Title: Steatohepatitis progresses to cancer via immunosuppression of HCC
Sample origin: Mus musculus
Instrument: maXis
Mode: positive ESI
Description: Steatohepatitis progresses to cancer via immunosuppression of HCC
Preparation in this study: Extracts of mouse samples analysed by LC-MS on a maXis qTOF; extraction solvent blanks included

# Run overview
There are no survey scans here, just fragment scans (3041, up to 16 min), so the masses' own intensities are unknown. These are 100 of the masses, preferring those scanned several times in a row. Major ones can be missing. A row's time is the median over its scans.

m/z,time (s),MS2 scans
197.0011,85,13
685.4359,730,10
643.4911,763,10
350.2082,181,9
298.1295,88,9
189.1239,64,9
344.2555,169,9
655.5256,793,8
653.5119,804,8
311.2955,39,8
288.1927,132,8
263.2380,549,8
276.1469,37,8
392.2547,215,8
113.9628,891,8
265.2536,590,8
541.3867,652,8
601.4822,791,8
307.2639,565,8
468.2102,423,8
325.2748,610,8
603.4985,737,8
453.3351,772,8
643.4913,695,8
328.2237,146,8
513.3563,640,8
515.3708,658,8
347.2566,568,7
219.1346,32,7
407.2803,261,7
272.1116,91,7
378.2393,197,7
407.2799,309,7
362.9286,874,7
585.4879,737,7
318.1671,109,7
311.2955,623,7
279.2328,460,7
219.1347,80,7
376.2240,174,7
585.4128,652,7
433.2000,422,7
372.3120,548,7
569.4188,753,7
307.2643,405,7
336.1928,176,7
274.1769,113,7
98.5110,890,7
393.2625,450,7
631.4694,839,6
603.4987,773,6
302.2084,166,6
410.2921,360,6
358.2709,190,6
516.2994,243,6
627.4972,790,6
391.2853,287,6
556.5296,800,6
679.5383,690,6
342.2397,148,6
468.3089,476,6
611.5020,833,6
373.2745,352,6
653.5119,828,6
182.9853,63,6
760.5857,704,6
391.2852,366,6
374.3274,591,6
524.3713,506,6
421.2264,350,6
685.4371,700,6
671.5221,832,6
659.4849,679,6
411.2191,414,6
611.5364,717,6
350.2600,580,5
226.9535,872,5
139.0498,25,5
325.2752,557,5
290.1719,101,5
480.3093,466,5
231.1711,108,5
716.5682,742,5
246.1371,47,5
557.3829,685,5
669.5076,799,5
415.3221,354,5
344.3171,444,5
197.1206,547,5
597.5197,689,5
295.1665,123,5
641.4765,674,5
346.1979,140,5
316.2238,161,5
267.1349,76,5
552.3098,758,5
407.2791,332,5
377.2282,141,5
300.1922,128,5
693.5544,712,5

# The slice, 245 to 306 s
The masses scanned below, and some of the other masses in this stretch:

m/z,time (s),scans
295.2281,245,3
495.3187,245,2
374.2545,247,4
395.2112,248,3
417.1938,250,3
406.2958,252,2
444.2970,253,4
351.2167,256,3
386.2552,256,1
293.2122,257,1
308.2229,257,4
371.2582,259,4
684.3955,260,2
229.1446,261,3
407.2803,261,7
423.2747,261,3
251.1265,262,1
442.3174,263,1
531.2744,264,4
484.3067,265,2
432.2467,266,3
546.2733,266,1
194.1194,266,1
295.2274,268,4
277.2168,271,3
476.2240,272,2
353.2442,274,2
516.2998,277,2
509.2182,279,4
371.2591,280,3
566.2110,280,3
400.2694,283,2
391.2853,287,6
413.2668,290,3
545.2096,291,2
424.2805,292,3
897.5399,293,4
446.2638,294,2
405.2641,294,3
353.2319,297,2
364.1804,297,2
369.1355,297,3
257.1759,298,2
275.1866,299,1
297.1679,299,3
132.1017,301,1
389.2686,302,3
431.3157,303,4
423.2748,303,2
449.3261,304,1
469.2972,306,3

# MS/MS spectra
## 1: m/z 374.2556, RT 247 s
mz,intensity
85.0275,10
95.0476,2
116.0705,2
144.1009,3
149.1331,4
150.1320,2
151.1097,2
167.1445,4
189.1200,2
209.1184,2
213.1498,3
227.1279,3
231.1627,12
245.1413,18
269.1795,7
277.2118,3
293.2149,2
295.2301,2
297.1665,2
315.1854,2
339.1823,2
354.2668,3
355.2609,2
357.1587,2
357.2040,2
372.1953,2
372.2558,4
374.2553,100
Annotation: Level 3: CAR 12:1;O2 | C19H35NO6 | [M+H]+.
Assigned peaks:
- 85.0275 = C4H5O2+
- 116.0705 = C5H10NO2+
- 144.1009 = C7H14NO2+
- 227.1279 = C12H19O4+
- 374.2553 = C19H36NO6+ (precursor)

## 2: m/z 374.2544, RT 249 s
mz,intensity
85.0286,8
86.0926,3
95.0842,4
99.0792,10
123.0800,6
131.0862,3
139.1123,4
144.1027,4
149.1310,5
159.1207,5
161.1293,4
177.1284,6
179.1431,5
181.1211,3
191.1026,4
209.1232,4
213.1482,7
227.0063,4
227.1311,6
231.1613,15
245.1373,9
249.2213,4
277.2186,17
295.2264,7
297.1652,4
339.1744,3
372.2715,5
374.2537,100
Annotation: [M+H]+ of CAR 12:1;O2, C19H35NO6 (rule-based lipid annotation).
Assigned peaks:
- 85.0286 = C4H5O2+
- 95.0842 = C7H11+
- 99.0792 = C6H11O+
- 123.0800 = C8H11O+
- 149.1310 = C11H17+
- 179.1431 = C12H19O+
- 181.1211 = C11H17O2+
- 213.1482 = C12H21O3+
- 245.1373 = C12H21O5+
- 249.2213 = C17H29O+
- 295.2264 = C18H31O3+ loss of CH5NO3
- 374.2537 = C19H36NO6+ (precursor)

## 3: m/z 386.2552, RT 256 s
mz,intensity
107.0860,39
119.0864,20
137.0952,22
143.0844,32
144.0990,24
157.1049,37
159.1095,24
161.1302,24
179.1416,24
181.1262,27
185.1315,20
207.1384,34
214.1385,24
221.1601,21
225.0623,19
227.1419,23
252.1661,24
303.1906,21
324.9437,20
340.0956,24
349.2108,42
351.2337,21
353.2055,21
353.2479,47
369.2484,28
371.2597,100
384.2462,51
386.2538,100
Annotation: Small ions: 143.0844 C11H11+. Formula: undetermined. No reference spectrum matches.

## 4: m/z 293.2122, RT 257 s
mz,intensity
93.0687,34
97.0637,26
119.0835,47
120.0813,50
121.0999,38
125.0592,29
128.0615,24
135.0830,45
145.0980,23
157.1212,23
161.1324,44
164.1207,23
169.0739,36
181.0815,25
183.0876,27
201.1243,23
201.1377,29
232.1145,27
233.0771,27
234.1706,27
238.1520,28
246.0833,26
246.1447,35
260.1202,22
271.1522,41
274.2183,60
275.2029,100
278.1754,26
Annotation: Small ions: 161.1324 C12H17+, 125.0592 C7H9O2+. Formula: undetermined. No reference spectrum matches.

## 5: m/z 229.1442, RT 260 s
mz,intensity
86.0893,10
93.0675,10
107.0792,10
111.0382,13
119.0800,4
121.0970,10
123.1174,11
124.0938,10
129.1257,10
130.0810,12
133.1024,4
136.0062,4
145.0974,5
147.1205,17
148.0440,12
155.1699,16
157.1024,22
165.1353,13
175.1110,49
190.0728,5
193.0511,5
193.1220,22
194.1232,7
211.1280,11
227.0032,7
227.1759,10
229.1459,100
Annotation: Losses from the precursor: 2 H2O to 193.1220, 3 H2O to 175.1110. Small ions: 121.0970 C4H13N2O2+. Formula: undetermined. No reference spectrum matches.

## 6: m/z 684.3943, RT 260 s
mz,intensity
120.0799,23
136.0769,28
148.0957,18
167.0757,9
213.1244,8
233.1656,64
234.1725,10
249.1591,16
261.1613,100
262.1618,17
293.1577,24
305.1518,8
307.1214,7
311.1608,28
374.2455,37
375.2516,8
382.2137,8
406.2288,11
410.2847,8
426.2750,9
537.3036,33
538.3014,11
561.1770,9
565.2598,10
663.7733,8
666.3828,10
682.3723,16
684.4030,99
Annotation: Small ions: 148.0957 C6H14NO3+, 120.0799 C8H10N+. Formula: undetermined. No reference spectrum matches.

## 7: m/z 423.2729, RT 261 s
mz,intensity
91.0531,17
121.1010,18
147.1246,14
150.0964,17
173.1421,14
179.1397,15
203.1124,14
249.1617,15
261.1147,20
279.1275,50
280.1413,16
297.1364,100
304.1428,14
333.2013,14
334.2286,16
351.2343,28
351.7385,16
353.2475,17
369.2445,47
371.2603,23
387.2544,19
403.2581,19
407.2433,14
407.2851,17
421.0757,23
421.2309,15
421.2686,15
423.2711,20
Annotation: The ion is C24H39O6+. A better scan would help confirm this. Much of the strong signal is not assigned to this ion.

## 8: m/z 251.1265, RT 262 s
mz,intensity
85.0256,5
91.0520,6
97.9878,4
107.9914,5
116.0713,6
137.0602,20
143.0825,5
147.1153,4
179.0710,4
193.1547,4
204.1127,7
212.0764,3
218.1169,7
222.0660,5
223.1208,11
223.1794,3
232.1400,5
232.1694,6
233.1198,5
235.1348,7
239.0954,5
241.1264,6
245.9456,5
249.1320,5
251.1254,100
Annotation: Ion formula probably C12H20NaO4+. A better scan would help confirm this.

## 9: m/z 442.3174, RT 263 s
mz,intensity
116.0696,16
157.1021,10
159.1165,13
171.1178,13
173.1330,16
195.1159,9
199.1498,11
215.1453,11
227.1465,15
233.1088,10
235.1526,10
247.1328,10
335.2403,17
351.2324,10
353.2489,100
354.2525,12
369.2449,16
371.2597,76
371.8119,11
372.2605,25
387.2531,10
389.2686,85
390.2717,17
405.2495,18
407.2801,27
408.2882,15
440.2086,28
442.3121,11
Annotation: Likely formula C24H40O6 ([M+NH4]+, ion C24H44NO6+).

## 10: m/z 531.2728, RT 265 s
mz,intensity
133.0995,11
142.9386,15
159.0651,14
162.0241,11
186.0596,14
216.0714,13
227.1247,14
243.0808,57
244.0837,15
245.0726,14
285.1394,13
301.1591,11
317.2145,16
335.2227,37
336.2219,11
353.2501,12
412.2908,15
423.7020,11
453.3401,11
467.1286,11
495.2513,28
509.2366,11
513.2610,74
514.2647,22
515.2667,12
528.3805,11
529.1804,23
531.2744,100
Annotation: Ion formula probably C33H39O6+. A better scan would help confirm this.

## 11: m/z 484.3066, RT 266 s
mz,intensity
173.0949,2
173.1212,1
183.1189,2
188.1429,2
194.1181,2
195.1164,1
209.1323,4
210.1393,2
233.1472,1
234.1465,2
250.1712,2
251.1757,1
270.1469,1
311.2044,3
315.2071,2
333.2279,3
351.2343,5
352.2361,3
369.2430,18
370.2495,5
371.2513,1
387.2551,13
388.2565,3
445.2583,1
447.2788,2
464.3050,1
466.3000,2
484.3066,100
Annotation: Ion formula probably C29H42NO5+.
Assigned peaks:
- 173.0949 = C12H13O+
- 188.1429 = C13H18N+
- 195.1164 = C15H15+
- 209.1323 = C16H17+
- 210.1393 = C16H18+•
- 250.1712 = C19H22+•
- 270.1469 = C17H20NO2+
- 333.2279 = C20H31NO3+•
- 369.2430 = C27H31N+•
- 370.2495 = C24H34O3+•
- 387.2551 = C27H33NO+•
- 484.3066 = C29H42NO5+ (precursor)

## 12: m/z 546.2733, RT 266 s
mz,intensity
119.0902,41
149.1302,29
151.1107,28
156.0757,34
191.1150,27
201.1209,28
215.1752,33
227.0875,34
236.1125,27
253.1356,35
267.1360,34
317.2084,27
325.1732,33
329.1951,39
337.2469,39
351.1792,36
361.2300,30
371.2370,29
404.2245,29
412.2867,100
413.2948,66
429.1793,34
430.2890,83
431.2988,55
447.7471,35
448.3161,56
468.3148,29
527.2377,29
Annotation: Ion formula probably C26H44NO9S+. A better scan would help confirm this.

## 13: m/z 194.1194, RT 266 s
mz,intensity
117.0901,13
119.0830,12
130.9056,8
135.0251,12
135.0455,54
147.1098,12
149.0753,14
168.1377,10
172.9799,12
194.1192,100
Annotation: Losses from the precursor: C3H9N to 135.0455. Formula: undetermined. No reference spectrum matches.

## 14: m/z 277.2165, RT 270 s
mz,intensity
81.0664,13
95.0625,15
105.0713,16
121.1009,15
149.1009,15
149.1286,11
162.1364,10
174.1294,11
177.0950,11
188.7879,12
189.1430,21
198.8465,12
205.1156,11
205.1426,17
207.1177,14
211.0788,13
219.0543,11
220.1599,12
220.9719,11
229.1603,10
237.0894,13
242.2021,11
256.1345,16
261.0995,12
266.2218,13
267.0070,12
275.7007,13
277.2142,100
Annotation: Ion formula probably C18H29O2+. Much of the strong signal is not assigned to this ion.

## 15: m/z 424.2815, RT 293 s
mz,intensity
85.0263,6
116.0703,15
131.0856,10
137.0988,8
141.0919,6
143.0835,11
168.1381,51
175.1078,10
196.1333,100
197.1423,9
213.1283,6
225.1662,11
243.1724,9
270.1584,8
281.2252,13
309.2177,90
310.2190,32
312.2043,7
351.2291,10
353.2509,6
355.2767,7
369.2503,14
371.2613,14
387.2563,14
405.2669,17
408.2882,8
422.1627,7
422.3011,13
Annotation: Likely formula C22H37N3O5 ([M+H]+, ion C22H38N3O5+).
Assigned peaks:
- 116.0703 = C5H10NO2+
- 131.0856 = C10H11+
- 168.1381 = C10H18NO+
- 175.1078 = C7H15N2O3+
- 196.1333 = C11H18NO2+
- 281.2252 = C21H29+
- 309.2177 = C20H27N3+•
- 351.2291 = C22H29N3O+•
- 369.2503 = C20H35NO5+•

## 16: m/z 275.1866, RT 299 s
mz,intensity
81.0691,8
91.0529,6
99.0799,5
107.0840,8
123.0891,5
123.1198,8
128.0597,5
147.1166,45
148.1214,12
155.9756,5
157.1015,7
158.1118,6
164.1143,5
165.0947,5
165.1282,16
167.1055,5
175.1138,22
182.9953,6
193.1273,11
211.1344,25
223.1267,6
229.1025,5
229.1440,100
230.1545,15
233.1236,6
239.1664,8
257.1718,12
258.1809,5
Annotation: Ion formula probably C14H27O5+. A better scan would help confirm this.

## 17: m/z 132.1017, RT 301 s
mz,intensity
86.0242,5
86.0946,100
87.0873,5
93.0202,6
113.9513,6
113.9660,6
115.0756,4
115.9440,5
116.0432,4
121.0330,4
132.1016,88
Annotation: The ion is C6H14NO2+. A better scan would help confirm this.

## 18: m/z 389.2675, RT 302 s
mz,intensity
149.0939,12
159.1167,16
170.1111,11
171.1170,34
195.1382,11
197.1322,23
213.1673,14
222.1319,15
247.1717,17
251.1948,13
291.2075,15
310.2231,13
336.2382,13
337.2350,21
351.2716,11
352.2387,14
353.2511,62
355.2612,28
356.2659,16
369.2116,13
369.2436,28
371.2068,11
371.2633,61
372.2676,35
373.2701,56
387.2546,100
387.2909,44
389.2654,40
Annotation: The ion is C24H37O4+. A better scan would help confirm this.

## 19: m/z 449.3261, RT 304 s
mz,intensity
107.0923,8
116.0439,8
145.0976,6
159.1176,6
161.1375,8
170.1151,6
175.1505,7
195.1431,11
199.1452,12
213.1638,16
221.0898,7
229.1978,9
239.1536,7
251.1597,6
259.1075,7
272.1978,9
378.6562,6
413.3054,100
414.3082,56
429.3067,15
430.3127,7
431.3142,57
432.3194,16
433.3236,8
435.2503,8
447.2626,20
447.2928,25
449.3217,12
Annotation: Likely formula C27H44O5 ([M+H]+, ion C27H45O5+).

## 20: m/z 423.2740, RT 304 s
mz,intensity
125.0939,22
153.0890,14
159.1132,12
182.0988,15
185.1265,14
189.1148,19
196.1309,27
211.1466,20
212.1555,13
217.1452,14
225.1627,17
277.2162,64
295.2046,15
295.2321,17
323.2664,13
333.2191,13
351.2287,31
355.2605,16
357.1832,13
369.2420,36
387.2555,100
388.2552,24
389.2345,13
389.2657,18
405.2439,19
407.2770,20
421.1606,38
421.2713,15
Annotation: Ion formula probably C24H39O6+. A better scan would help confirm this.

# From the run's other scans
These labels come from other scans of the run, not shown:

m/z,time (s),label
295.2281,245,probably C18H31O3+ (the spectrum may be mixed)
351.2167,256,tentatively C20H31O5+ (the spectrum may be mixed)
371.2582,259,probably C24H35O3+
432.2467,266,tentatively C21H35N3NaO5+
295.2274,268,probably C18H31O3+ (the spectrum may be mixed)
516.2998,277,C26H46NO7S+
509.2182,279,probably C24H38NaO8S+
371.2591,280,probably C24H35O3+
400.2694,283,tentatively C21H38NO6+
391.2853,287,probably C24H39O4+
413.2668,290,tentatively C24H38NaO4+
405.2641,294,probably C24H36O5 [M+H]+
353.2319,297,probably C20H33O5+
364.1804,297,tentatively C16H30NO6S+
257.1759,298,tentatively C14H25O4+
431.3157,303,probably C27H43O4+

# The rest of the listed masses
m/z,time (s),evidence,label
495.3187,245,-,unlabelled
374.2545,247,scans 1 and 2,"CAR 12:1;O2, C19H35NO6 [M+H]+"
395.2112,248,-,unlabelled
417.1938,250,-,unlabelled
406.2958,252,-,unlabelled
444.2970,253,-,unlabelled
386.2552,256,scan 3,unlabelled
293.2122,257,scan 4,unlabelled
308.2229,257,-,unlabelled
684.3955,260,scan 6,unlabelled
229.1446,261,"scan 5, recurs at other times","unlabelled (perhaps background, or a peak's tail)"
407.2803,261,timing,probably [M+H-H2O]+ of the molecule that gives 442.3174 (C24H40O6)
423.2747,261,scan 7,probably C24H39O6+ (the spectrum may be mixed)
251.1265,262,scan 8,tentatively C12H20NaO4+
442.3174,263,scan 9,probably C24H40O6 [M+NH4]+
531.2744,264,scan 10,tentatively C33H39O6+
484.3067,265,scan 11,tentatively C29H42NO5+
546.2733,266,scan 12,tentatively C26H44NO9S+
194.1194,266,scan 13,unlabelled
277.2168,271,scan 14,tentatively C18H29O2+ (the spectrum may be mixed)
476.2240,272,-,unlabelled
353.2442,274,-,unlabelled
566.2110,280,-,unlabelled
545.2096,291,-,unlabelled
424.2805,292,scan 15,probably C22H37N3O5 [M+H]+
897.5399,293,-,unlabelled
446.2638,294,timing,probably [M+Na]+ of the molecule that gives 424.2805 (C22H37N3O5)
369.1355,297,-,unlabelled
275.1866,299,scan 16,tentatively C14H27O5+
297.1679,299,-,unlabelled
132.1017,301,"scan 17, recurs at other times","probably C6H14NO2+ (perhaps background, or a peak's tail)"
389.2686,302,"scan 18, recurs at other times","probably C24H37O4+ (perhaps background, or a peak's tail)"
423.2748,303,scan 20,tentatively C24H39O6+
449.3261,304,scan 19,probably C27H44O5 [M+H]+
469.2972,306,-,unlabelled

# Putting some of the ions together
- At 263 s, 2 masses probably come from one molecule, C24H40O6: 442.3174 [M+NH4]+ and 407.2803 [M+H-H2O]+.
- At 292 s, 2 masses probably come from one molecule, C22H37N3O5: 424.2805 [M+H]+ and 446.2638 [M+Na]+.